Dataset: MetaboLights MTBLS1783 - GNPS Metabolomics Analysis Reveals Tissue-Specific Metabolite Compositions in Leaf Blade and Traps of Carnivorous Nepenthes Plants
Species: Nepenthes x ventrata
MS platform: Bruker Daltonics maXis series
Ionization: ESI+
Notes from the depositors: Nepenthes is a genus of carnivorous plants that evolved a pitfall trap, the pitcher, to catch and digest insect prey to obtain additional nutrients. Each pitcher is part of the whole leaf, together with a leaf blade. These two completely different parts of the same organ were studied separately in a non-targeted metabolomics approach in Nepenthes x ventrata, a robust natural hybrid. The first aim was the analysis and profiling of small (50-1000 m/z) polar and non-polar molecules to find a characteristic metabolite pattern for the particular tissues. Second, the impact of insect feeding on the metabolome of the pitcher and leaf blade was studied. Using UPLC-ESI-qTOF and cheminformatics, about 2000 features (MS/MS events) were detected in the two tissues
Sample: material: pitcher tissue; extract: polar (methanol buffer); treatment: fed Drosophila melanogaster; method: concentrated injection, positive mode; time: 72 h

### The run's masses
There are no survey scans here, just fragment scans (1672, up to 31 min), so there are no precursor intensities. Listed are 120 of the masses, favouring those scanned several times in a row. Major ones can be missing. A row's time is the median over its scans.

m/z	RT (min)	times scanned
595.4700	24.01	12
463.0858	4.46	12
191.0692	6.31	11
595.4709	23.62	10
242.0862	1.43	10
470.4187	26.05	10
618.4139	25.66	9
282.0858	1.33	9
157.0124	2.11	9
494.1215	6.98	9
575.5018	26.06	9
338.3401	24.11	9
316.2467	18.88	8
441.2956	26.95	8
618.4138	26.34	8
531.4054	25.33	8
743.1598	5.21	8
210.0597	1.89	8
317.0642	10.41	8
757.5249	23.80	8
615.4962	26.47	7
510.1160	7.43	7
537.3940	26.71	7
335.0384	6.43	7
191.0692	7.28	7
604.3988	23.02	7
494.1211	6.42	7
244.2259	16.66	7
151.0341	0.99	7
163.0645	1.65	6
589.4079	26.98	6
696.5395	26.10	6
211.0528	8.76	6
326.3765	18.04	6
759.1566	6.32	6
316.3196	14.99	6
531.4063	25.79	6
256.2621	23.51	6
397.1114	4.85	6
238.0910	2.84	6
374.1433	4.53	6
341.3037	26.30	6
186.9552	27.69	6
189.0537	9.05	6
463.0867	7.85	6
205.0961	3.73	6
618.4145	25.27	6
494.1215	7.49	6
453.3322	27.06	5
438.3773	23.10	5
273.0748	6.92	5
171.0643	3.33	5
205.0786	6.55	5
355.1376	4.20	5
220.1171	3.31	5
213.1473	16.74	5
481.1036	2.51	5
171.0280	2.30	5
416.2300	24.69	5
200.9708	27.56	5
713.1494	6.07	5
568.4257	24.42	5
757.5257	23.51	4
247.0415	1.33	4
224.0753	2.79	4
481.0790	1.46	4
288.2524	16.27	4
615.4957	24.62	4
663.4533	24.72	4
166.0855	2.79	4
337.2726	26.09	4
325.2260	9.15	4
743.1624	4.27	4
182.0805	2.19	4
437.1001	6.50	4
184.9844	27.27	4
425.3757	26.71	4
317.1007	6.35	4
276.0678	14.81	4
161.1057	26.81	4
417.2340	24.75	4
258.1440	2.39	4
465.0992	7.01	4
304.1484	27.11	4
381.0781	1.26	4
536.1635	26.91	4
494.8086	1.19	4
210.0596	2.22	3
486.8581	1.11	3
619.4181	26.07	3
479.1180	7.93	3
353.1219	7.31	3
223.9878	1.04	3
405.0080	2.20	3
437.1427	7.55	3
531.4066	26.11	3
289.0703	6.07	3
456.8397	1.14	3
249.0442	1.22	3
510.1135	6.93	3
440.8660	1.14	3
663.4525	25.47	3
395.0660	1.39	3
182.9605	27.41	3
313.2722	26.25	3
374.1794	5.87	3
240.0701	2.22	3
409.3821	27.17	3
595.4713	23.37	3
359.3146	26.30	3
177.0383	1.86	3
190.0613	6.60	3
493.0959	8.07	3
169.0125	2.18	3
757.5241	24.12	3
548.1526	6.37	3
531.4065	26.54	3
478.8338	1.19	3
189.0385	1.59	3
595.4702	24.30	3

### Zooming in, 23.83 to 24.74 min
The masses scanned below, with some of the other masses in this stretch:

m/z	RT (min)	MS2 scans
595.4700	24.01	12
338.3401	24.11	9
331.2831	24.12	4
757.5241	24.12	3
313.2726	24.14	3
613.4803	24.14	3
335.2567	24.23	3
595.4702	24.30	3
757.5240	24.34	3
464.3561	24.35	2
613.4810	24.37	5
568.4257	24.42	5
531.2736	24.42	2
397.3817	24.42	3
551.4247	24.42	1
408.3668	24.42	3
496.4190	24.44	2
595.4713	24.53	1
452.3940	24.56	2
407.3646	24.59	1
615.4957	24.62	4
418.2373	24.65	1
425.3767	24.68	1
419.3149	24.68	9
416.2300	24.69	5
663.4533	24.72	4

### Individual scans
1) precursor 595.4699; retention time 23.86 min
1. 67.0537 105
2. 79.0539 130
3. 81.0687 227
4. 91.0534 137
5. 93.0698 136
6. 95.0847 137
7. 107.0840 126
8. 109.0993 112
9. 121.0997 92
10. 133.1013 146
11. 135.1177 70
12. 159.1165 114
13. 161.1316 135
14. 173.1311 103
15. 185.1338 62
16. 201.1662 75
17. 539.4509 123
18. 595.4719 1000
Ion formula probably C39H63O4+. Estimated probability 0.89.
Peak formulas, by exact mass: 595.4719 precursor; 173.1311 C13H17+; 161.1316 C12H17+; 159.1165 C12H15+; 133.1013 C10H13+; 95.0847 C7H11+; 93.0698 C7H9+; 91.0534 C7H7+; 81.0687 C6H9+; 79.0539 C6H7+; 67.0537 C5H7+

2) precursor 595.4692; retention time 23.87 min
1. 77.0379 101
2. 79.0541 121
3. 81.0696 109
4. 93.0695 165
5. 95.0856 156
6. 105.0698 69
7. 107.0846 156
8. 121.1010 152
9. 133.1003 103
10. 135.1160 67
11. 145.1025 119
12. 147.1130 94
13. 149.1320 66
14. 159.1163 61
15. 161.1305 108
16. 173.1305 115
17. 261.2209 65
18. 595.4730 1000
Composition C39H63O4+; not identified further. Estimated probability 1.00. Likely class: Glycerolipids.
Peak formulas, by exact mass: 595.4730 precursor; 261.2209 C18H29O+; 159.1163 C12H15+; 149.1320 C11H17+; 135.1160 C10H15+; 133.1003 C10H13+; 121.1010 C9H13+; 107.0846 C8H11+; 105.0698 C8H9+; 95.0856 C7H11+; 93.0695 C7H9+; 81.0696 C6H9+; 79.0541 C6H7+; 77.0379 C6H5+

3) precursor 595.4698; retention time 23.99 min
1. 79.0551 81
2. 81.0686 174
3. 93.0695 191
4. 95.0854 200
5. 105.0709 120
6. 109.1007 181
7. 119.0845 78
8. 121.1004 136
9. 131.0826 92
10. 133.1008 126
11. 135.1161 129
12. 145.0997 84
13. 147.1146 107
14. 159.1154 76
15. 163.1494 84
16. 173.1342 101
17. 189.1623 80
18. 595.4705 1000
Composition C39H63O4+; not identified further. Estimated probability 1.00. Likely class: Glycerolipids.
Peak formulas, by exact mass: 595.4705 precursor; 189.1623 C14H21+; 159.1154 C12H15+; 135.1161 C10H15+; 133.1008 C10H13+; 121.1004 C9H13+; 119.0845 C9H11+; 109.1007 C8H13+; 95.0854 C7H11+; 93.0695 C7H9+

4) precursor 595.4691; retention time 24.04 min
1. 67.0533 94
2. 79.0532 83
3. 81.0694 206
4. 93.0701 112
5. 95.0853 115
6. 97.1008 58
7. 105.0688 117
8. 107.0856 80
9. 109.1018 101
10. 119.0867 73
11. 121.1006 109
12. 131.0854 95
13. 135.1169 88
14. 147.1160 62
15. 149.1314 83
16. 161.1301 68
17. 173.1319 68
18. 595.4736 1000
Composition C39H63O4+; not identified further. Estimated probability 1.00. Likely class: Glycerolipids.
Peak formulas, by exact mass: 595.4736 precursor; 173.1319 C13H17+; 149.1314 C11H17+; 147.1160 C11H15+; 135.1169 C10H15+; 131.0854 C10H11+; 121.1006 C9H13+; 109.1018 C8H13+; 107.0856 C8H11+; 105.0688 C8H9+; 97.1008 C7H13+; 95.0853 C7H11+; 93.0701 C7H9+; 81.0694 C6H9+; 79.0532 C6H7+; 67.0533 C5H7+

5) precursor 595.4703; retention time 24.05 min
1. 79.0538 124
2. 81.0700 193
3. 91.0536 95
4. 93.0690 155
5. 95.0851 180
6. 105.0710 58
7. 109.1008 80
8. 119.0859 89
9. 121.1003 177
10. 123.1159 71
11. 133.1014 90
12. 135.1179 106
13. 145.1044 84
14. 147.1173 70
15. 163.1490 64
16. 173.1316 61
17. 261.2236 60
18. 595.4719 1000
Composition C39H63O4+; not identified further. Estimated probability 1.00. Likely class: Glycerolipids.
Peak formulas, by exact mass: 595.4719 precursor; 173.1316 C13H17+; 147.1173 C11H15+; 133.1014 C10H13+; 123.1159 C9H15+; 121.1003 C9H13+; 119.0859 C9H11+; 109.1008 C8H13+; 95.0851 C7H11+; 93.0690 C7H9+; 91.0536 C7H7+; 81.0700 C6H9+; 79.0538 C6H7+

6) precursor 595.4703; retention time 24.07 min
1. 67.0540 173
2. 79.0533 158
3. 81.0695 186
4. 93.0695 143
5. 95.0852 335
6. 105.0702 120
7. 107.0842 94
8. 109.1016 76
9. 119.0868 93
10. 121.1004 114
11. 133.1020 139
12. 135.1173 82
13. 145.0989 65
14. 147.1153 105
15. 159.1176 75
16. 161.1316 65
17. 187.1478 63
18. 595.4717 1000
Composition C39H63O4+; not identified further. Estimated probability 1.00. Likely class: Glycerolipids.
Peak formulas, by exact mass: 595.4717 precursor; 187.1478 C14H19+; 161.1316 C12H17+; 135.1173 C10H15+; 121.1004 C9H13+; 109.1016 C8H13+; 107.0842 C8H11+; 105.0702 C8H9+; 95.0852 C7H11+; 93.0695 C7H9+; 81.0695 C6H9+; 79.0533 C6H7+; 67.0540 C5H7+

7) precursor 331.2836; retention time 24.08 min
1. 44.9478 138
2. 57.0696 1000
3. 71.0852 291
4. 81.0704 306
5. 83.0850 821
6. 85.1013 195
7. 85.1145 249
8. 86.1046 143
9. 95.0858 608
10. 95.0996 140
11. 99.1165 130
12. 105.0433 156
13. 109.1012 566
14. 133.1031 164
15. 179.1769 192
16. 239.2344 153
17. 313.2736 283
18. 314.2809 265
C19H38O4, [M+H]+: MG 16:0 or an isomer (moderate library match). (monoacylglycerol).
Peak formulas, by exact mass: 313.2736 C19H37O3+ loss of H2O; 109.1012 C8H13+; 99.1165 C7H15+; 95.0858 C7H11+; 85.1013 C6H13+; 83.0850 C6H11+; 81.0704 C6H9+; 71.0852 C5H11+; 57.0696 C4H9+

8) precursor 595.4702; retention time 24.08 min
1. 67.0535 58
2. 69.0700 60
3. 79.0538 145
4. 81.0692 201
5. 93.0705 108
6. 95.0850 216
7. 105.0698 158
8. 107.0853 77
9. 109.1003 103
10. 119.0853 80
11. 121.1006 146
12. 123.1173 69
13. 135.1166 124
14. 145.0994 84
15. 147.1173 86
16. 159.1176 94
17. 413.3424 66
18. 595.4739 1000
Composition C39H63O4+; not identified further. Estimated probability 1.00. Likely class: Glycerolipids.
Peak formulas, by exact mass: 595.4739 precursor; 413.3424 C28H45O2+ loss of C11H18O2; 147.1173 C11H15+; 135.1166 C10H15+; 123.1173 C9H15+; 121.1006 C9H13+; 119.0853 C9H11+; 109.1003 C8H13+; 107.0853 C8H11+; 105.0698 C8H9+; 95.0850 C7H11+; 93.0705 C7H9+; 81.0692 C6H9+; 79.0538 C6H7+; 69.0700 C5H9+; 67.0535 C5H7+

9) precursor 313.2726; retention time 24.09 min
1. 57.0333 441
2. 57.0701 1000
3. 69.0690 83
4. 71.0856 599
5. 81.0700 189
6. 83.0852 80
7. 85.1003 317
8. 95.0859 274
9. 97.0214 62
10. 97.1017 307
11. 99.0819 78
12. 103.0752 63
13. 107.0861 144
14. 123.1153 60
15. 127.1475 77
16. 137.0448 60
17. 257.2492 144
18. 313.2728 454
Appears at about the same time as scan 7, and the two masses fit one molecule, C19H38O4, as [M+H]+ there and [M+H-H2O]+ here. The ion is then C19H37O3+.
Peak formulas, by exact mass: 313.2728 precursor; 127.1475 C9H19+ loss of C10H18O3; 107.0861 C8H11+; 103.0752 C5H11O2+; 97.1017 C7H13+; 95.0859 C7H11+; 85.1003 C6H13+; 83.0852 C6H11+; 81.0700 C6H9+; 71.0856 C5H11+; 69.0690 C5H9+; 57.0701 C4H9+; 57.0333 C3H5O+

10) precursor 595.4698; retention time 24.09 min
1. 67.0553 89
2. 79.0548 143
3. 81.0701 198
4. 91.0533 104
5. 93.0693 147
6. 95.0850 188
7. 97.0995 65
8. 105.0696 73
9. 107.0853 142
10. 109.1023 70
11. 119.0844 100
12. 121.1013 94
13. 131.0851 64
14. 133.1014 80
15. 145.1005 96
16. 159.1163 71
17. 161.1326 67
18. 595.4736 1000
Composition C39H63O4+; not identified further. Estimated probability 1.00. Likely class: Glycerolipids.
Peak formulas, by exact mass: 595.4736 precursor; 161.1326 C12H17+; 159.1163 C12H15+; 145.1005 C11H13+; 133.1014 C10H13+; 131.0851 C10H11+; 121.1013 C9H13+; 119.0844 C9H11+; 107.0853 C8H11+; 105.0696 C8H9+; 95.0850 C7H11+; 93.0693 C7H9+; 91.0533 C7H7+; 81.0701 C6H9+; 79.0548 C6H7+

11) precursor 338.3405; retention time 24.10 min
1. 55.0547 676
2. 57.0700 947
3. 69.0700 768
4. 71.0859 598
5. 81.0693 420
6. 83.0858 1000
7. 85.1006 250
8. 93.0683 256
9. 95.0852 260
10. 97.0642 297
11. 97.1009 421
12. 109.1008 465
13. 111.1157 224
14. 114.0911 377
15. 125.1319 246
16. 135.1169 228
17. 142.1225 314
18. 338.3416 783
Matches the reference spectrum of FA 22:1 amide: C22H43NO, ion [M+H]+. Class: fatty acid amide.
Peak formulas, by exact mass: 338.3416 precursor; 142.1225 C8H16NO+ loss of C14H28; 135.1169 C10H15+; 125.1319 C9H17+; 114.0911 C6H12NO+; 111.1157 C8H15+; 109.1008 C8H13+; 97.1009 C7H13+; 97.0642 C6H9O+; 95.0852 C7H11+; 85.1006 C6H13+; 83.0858 C6H11+; 81.0693 C6H9+; 71.0859 C5H11+; 69.0700 C5H9+; 57.0700 C4H9+; 55.0547 C4H7+

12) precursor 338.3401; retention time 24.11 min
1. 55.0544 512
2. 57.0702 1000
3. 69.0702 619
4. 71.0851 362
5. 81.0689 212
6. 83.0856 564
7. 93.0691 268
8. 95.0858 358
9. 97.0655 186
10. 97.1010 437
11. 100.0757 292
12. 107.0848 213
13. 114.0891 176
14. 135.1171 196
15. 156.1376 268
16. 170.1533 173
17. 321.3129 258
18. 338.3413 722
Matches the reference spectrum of FA 22:1 amide: C22H43NO, ion [M+H]+. Double-bond position and branching are not determined.
Peak formulas, by exact mass: 338.3413 precursor; 321.3129 C22H41O+ loss of NH3; 170.1533 C10H20NO+ loss of C12H24; 156.1376 C9H18NO+ loss of C13H26; 135.1171 C10H15+; 107.0848 C8H11+; 100.0757 C5H10NO+; 97.1010 C7H13+; 97.0655 C6H9O+; 95.0858 C7H11+; 93.0691 C7H9+; 83.0856 C6H11+; 81.0689 C6H9+; 71.0851 C5H11+; 69.0702 C5H9+; 57.0702 C4H9+; 55.0544 C4H7+

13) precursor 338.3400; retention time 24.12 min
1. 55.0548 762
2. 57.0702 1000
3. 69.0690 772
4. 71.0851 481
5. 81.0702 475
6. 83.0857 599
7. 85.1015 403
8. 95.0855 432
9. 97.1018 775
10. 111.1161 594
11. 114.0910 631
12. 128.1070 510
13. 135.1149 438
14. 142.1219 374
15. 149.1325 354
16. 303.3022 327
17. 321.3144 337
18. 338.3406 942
Lipid FA 22:1 amide (C22H43NO, [M+H]+); chains and positions are not fixed. Estimated probability 0.91.
Peak formulas, by exact mass: 338.3406 precursor; 321.3144 C22H41O+ loss of NH3; 303.3022 C22H39+ loss of H2O + NH3; 149.1325 C11H17+; 142.1219 C8H16NO+ loss of C14H28; 128.1070 C7H14NO+; 114.0910 C6H12NO+; 111.1161 C8H15+; 97.1018 C7H13+; 95.0855 C7H11+; 85.1015 C6H13+; 83.0857 C6H11+; 81.0702 C6H9+; 71.0851 C5H11+; 69.0690 C5H9+; 57.0702 C4H9+; 55.0548 C4H7+

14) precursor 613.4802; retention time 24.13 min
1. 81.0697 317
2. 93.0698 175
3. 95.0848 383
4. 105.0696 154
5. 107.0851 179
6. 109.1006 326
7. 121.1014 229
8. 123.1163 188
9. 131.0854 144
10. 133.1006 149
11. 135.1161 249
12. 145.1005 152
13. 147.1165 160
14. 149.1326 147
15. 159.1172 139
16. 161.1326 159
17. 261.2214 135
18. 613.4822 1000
Ion C39H65O5+, likely [M+H]+ of C39H64O5; structure open. Estimated probability 0.96. Likely class: Glycerolipids.
Peak formulas, by exact mass: 613.4822 precursor; 261.2214 C18H29O+; 161.1326 C12H17+; 159.1172 C12H15+; 149.1326 C11H17+; 147.1165 C11H15+; 145.1005 C11H13+; 135.1161 C10H15+; 133.1006 C10H13+; 131.0854 C10H11+; 123.1163 C9H15+; 121.1014 C9H13+; 109.1006 C8H13+; 107.0851 C8H11+; 105.0696 C8H9+; 95.0848 C7H11+; 93.0698 C7H9+; 81.0697 C6H9+

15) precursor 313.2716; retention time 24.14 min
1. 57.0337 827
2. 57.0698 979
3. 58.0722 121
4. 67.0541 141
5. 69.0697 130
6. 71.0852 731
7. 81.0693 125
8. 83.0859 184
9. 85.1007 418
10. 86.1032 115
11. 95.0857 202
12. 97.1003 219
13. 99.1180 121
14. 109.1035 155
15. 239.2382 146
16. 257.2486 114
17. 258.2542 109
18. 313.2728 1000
Comes out with scan 7, and the two masses fit one molecule, C19H38O4, as [M+H]+ there and [M+H-H2O]+ here. The ion is then C19H37O3+.
Peak formulas, by exact mass: 313.2728 precursor; 97.1003 C7H13+; 95.0857 C7H11+; 85.1007 C6H13+; 83.0859 C6H11+; 81.0693 C6H9+; 71.0852 C5H11+; 69.0697 C5H9+; 67.0541 C5H7+; 57.0698 C4H9+; 57.0337 C3H5O+

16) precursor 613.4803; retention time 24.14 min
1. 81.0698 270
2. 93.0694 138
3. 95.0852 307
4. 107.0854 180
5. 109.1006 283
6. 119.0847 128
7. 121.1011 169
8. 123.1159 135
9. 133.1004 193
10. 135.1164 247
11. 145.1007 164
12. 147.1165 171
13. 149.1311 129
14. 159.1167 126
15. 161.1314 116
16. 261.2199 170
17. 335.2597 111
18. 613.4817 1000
Ion C39H65O5+, likely [M+H]+ of C39H64O5; structure open. Estimated probability 0.96. Likely class: Glycerolipids.
Peak formulas, by exact mass: 613.4817 precursor; 261.2199 C18H29O+; 161.1314 C12H17+; 159.1167 C12H15+; 149.1311 C11H17+; 147.1165 C11H15+; 145.1007 C11H13+; 135.1164 C10H15+; 133.1004 C10H13+; 123.1159 C9H15+; 121.1011 C9H13+; 119.0847 C9H11+; 109.1006 C8H13+; 107.0854 C8H11+; 95.0852 C7H11+; 93.0694 C7H9+; 81.0698 C6H9+

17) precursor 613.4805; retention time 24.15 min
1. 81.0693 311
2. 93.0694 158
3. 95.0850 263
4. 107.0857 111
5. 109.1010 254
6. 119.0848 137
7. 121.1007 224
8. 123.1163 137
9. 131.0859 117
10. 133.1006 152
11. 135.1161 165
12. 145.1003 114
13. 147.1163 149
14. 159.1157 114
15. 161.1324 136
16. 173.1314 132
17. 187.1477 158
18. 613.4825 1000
Ion C39H65O5+, likely [M+H]+ of C39H64O5; structure open. Estimated probability 0.96. Likely class: Glycerolipids.
Peak formulas, by exact mass: 613.4825 precursor; 187.1477 C14H19+; 173.1314 C13H17+; 161.1324 C12H17+; 159.1157 C12H15+; 147.1163 C11H15+; 145.1003 C11H13+; 135.1161 C10H15+; 133.1006 C10H13+; 131.0859 C10H11+; 123.1163 C9H15+; 121.1007 C9H13+; 119.0848 C9H11+; 109.1010 C8H13+; 107.0857 C8H11+; 95.0850 C7H11+; 93.0694 C7H9+; 81.0693 C6H9+

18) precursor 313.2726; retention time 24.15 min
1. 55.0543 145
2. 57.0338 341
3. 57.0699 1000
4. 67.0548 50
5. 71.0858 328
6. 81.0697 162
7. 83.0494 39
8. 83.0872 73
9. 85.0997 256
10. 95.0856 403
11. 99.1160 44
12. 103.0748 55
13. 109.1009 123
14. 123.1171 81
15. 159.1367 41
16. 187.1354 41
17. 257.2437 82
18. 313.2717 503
Comes out with scan 7, and together they fit one molecule, C19H38O4, as [M+H]+ there and [M+H-H2O]+ here. The ion is then C19H37O3+.
Peak formulas, by exact mass: 313.2717 precursor; 159.1367 C9H19O2+ loss of C10H18O; 123.1171 C9H15+ loss of C10H22O3; 109.1009 C8H13+; 103.0748 C5H11O2+; 99.1160 C7H15+; 95.0856 C7H11+; 81.0697 C6H9+; 71.0858 C5H11+; 67.0548 C5H7+; 57.0699 C4H9+; 57.0338 C3H5O+; 55.0543 C4H7+

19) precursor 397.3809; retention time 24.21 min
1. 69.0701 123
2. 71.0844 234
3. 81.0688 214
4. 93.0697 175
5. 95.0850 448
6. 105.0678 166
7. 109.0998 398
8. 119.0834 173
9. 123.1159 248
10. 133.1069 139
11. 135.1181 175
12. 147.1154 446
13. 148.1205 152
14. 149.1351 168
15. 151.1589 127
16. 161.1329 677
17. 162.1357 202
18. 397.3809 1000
Composition C29H49+; not identified further.

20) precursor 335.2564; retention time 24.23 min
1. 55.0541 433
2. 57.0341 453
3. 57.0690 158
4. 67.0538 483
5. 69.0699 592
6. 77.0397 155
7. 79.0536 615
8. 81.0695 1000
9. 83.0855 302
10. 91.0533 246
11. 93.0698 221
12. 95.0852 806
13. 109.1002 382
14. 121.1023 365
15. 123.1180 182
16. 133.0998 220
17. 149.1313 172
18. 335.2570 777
Tentatively the lipid MG 18:3 (C21H36O4, [M+H-H2O]+). Estimated probability 0.58.
Peak formulas, by exact mass: 335.2570 precursor; 149.1313 C11H17+ loss of C10H18O3; 133.0998 C10H13+; 109.1002 C8H13+; 95.0852 C7H11+; 93.0698 C7H9+; 91.0533 C7H7+; 83.0855 C6H11+; 81.0695 C6H9+; 79.0536 C6H7+; 69.0699 C5H9+; 67.0538 C5H7+; 57.0690 C4H9+; 57.0341 C3H5O+; 55.0541 C4H7+

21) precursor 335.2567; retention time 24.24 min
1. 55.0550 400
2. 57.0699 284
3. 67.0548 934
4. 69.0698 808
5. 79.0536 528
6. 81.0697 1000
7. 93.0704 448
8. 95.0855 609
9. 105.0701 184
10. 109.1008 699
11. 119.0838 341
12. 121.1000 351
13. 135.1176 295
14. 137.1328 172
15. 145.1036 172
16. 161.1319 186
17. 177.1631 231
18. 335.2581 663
Composition C21H35O3+; not identified further. Estimated probability 1.00.
Peak formulas, by exact mass: 335.2581 precursor; 177.1631 C13H21+ loss of C8H14O3; 161.1319 C12H17+ loss of C9H18O3; 137.1328 C10H17+ loss of C11H18O3; 121.1000 C9H13+; 109.1008 C8H13+; 105.0701 C8H9+; 95.0855 C7H11+; 93.0704 C7H9+; 81.0697 C6H9+; 79.0536 C6H7+; 69.0698 C5H9+; 67.0548 C5H7+; 57.0699 C4H9+; 55.0550 C4H7+

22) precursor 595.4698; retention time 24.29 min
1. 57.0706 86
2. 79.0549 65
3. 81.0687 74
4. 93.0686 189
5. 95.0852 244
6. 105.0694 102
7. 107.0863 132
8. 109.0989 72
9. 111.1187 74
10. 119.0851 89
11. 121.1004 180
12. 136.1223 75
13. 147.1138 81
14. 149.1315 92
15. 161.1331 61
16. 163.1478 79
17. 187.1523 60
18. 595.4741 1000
Composition C39H63O4+; not identified further. Estimated probability 1.00.
Peak formulas, by exact mass: 595.4741 precursor; 163.1478 C12H19+; 149.1315 C11H17+; 121.1004 C9H13+; 119.0851 C9H11+; 105.0694 C8H9+; 95.0852 C7H11+; 93.0686 C7H9+; 81.0687 C6H9+; 79.0549 C6H7+; 57.0706 C4H9+

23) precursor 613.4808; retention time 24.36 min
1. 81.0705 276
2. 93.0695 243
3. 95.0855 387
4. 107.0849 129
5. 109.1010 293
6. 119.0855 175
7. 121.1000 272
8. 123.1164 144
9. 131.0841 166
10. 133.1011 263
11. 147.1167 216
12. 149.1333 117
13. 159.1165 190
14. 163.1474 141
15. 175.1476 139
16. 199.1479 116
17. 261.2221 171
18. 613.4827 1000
Composition C39H65O5+; not identified further. Estimated probability 1.00. Likely class: Glycerolipids.
Peak formulas, by exact mass: 613.4827 precursor; 261.2221 C18H29O+; 199.1479 C15H19+; 175.1476 C13H19+; 163.1474 C12H19+; 159.1165 C12H15+; 147.1167 C11H15+; 133.1011 C10H13+; 123.1164 C9H15+; 121.1000 C9H13+; 119.0855 C9H11+; 109.1010 C8H13+; 107.0849 C8H11+; 95.0855 C7H11+; 93.0695 C7H9+; 81.0705 C6H9+

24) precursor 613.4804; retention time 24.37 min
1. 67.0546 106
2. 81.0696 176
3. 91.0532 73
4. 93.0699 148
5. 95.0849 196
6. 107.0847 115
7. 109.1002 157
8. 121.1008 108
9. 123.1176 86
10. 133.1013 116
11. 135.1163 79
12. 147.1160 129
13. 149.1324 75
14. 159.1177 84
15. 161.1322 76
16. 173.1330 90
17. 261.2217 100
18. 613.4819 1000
Composition C39H65O5+; not identified further. Estimated probability 1.00. Likely class: Glycerolipids.
Peak formulas, by exact mass: 613.4819 precursor; 261.2217 C18H29O+; 173.1330 C13H17+; 161.1322 C12H17+; 149.1324 C11H17+; 147.1160 C11H15+; 135.1163 C10H15+; 133.1013 C10H13+; 121.1008 C9H13+; 109.1002 C8H13+; 107.0847 C8H11+; 95.0849 C7H11+; 93.0699 C7H9+; 91.0532 C7H7+; 81.0696 C6H9+; 67.0546 C5H7+

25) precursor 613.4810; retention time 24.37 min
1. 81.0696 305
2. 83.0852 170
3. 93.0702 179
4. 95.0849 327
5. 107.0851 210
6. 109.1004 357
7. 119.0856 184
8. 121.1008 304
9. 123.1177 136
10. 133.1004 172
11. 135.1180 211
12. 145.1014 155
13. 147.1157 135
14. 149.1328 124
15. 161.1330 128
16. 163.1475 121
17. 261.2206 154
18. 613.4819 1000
Composition C39H65O5+; not identified further. Estimated probability 1.00. Likely class: Glycerolipids.
Peak formulas, by exact mass: 613.4819 precursor; 261.2206 C18H29O+; 163.1475 C12H19+; 161.1330 C12H17+; 149.1328 C11H17+; 147.1157 C11H15+; 145.1014 C11H13+; 133.1004 C10H13+; 121.1008 C9H13+; 119.0856 C9H11+; 109.1004 C8H13+; 107.0851 C8H11+; 95.0849 C7H11+; 93.0702 C7H9+; 83.0852 C6H11+; 81.0696 C6H9+

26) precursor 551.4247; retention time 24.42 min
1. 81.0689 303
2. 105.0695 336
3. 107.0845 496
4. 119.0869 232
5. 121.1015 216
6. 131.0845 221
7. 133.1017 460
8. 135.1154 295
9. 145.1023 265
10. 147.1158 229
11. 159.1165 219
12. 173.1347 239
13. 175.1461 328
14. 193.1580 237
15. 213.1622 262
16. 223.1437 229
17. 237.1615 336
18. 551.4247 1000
Ion formula probably C40H55O+. This scan alone may not settle the call. Estimated probability 0.84.
Peak formulas, by exact mass: 551.4247 precursor; 213.1622 C16H21+; 193.1580 C13H21O+; 159.1165 C12H15+; 147.1158 C11H15+; 135.1154 C10H15+; 133.1017 C10H13+; 131.0845 C10H11+; 121.1015 C9H13+; 107.0845 C8H11+; 105.0695 C8H9+; 81.0689 C6H9+

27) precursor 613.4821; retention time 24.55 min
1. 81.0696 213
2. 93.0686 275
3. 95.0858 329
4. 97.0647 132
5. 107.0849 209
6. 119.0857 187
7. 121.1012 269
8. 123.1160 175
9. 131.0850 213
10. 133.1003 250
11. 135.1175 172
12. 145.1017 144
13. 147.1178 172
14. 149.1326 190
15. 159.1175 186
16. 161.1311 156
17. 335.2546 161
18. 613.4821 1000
Ion C39H65O5+, likely [M+H]+ of C39H64O5; structure open. Estimated probability 0.93.
Peak formulas, by exact mass: 613.4821 precursor; 161.1311 C12H17+; 149.1326 C11H17+; 145.1017 C11H13+; 135.1175 C10H15+; 133.1003 C10H13+; 131.0850 C10H11+; 123.1160 C9H15+; 121.1012 C9H13+; 119.0857 C9H11+; 107.0849 C8H11+; 97.0647 C6H9O+; 95.0858 C7H11+; 93.0686 C7H9+; 81.0696 C6H9+

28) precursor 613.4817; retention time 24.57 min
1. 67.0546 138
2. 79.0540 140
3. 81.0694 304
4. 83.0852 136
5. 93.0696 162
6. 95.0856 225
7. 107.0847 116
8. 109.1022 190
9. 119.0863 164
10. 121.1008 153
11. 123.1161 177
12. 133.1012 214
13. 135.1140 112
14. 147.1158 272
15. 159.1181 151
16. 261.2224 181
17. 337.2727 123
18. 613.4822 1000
Ion C39H65O5+, likely [M+H]+ of C39H64O5; structure open. Estimated probability 0.94. Likely class: Glycerolipids.
Peak formulas, by exact mass: 613.4822 precursor; 337.2727 C21H37O3+; 147.1158 C11H15+; 133.1012 C10H13+; 123.1161 C9H15+; 121.1008 C9H13+; 107.0847 C8H11+; 95.0856 C7H11+; 93.0696 C7H9+; 83.0852 C6H11+; 81.0694 C6H9+; 79.0540 C6H7+; 67.0546 C5H7+

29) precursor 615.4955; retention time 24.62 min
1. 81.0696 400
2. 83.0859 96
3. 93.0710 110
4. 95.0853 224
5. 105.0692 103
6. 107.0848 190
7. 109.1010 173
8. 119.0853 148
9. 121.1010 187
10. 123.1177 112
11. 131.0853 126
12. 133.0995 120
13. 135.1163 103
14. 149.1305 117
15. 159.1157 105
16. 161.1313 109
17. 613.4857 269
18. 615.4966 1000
Ion C39H67O5+, likely [M+H]+ of C39H66O5; structure open. Estimated probability 0.91. Likely class: Glycerolipids.
Peak formulas, by exact mass: 615.4966 precursor; 161.1313 C12H17+; 159.1157 C12H15+; 135.1163 C10H15+; 131.0853 C10H11+; 121.1010 C9H13+; 119.0853 C9H11+; 109.1010 C8H13+; 107.0848 C8H11+; 105.0692 C8H9+; 95.0853 C7H11+; 83.0859 C6H11+; 81.0696 C6H9+

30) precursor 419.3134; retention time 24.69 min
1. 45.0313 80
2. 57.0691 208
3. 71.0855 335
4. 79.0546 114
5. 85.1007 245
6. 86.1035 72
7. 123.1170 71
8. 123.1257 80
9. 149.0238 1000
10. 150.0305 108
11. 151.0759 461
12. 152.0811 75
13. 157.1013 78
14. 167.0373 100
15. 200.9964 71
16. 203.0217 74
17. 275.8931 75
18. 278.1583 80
Composition C26H43O4+; not identified further. Estimated probability 0.98.
Peak formulas, by exact mass: 157.1013 C12H13+; 151.0759 C9H11O2+; 150.0305 C8H6O3+•; 149.0238 C8H5O3+; 123.1170 C9H15+; 85.1007 C6H13+; 79.0546 C6H7+; 71.0855 C5H11+; 57.0691 C4H9+

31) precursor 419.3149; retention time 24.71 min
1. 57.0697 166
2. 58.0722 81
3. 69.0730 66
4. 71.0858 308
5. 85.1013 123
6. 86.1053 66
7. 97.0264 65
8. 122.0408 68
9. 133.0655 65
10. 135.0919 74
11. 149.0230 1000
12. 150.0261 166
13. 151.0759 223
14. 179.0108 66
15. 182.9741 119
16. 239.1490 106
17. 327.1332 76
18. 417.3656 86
Composition C26H43O4+; not identified further. Estimated probability 0.97. Likely class: Benzene and substituted derivatives.
Peak formulas, by exact mass: 151.0759 C9H11O2+; 149.0230 C8H5O3+; 85.1013 C6H13+; 71.0858 C5H11+; 57.0697 C4H9+

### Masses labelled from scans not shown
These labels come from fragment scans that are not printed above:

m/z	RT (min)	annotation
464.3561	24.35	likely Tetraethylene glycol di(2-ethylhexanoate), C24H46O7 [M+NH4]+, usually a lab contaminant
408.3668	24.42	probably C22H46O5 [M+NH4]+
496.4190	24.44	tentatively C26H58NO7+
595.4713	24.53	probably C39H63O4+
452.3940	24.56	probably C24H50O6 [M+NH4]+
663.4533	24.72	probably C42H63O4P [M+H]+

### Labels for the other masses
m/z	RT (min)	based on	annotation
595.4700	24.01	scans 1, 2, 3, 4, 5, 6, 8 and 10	tentatively C39H63O4+
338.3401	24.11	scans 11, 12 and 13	putatively FA 22:1 amide, C22H43NO [M+H]+, usually a lab contaminant
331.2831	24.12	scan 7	tentatively MG 16:0 or an isomer, C19H38O4 [M+H]+
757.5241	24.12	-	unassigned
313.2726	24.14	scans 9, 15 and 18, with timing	probably [M+H-H2O]+ of the molecule that gives 331.2831 (tentatively MG 16:0 or an isomer)
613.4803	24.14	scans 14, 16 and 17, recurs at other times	probably C39H64O5 [M+H]+ (perhaps background, or a peak's tail)
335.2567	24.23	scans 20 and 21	tentatively MG 18:3, C21H36O4 [M+H-H2O]+
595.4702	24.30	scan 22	C39H63O4+
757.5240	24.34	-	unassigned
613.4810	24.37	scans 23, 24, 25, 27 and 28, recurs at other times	probably C39H64O5 [M+H]+ (perhaps background, or a peak's tail)
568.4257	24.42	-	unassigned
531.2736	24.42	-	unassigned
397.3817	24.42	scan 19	probably C29H49+
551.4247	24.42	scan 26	tentatively C40H55O+
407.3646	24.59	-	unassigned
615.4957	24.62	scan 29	probably C39H66O5 [M+H]+
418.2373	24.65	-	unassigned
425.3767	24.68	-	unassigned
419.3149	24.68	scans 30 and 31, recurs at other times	C26H43O4+ (perhaps background, or a peak's tail)
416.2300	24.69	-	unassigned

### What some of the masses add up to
- At 24.12 min, 2 masses probably come from one molecule, tentatively MG 16:0 or an isomer (C19H38O4): 331.2831 [M+H]+ and 313.2726 [M+H-H2O]+.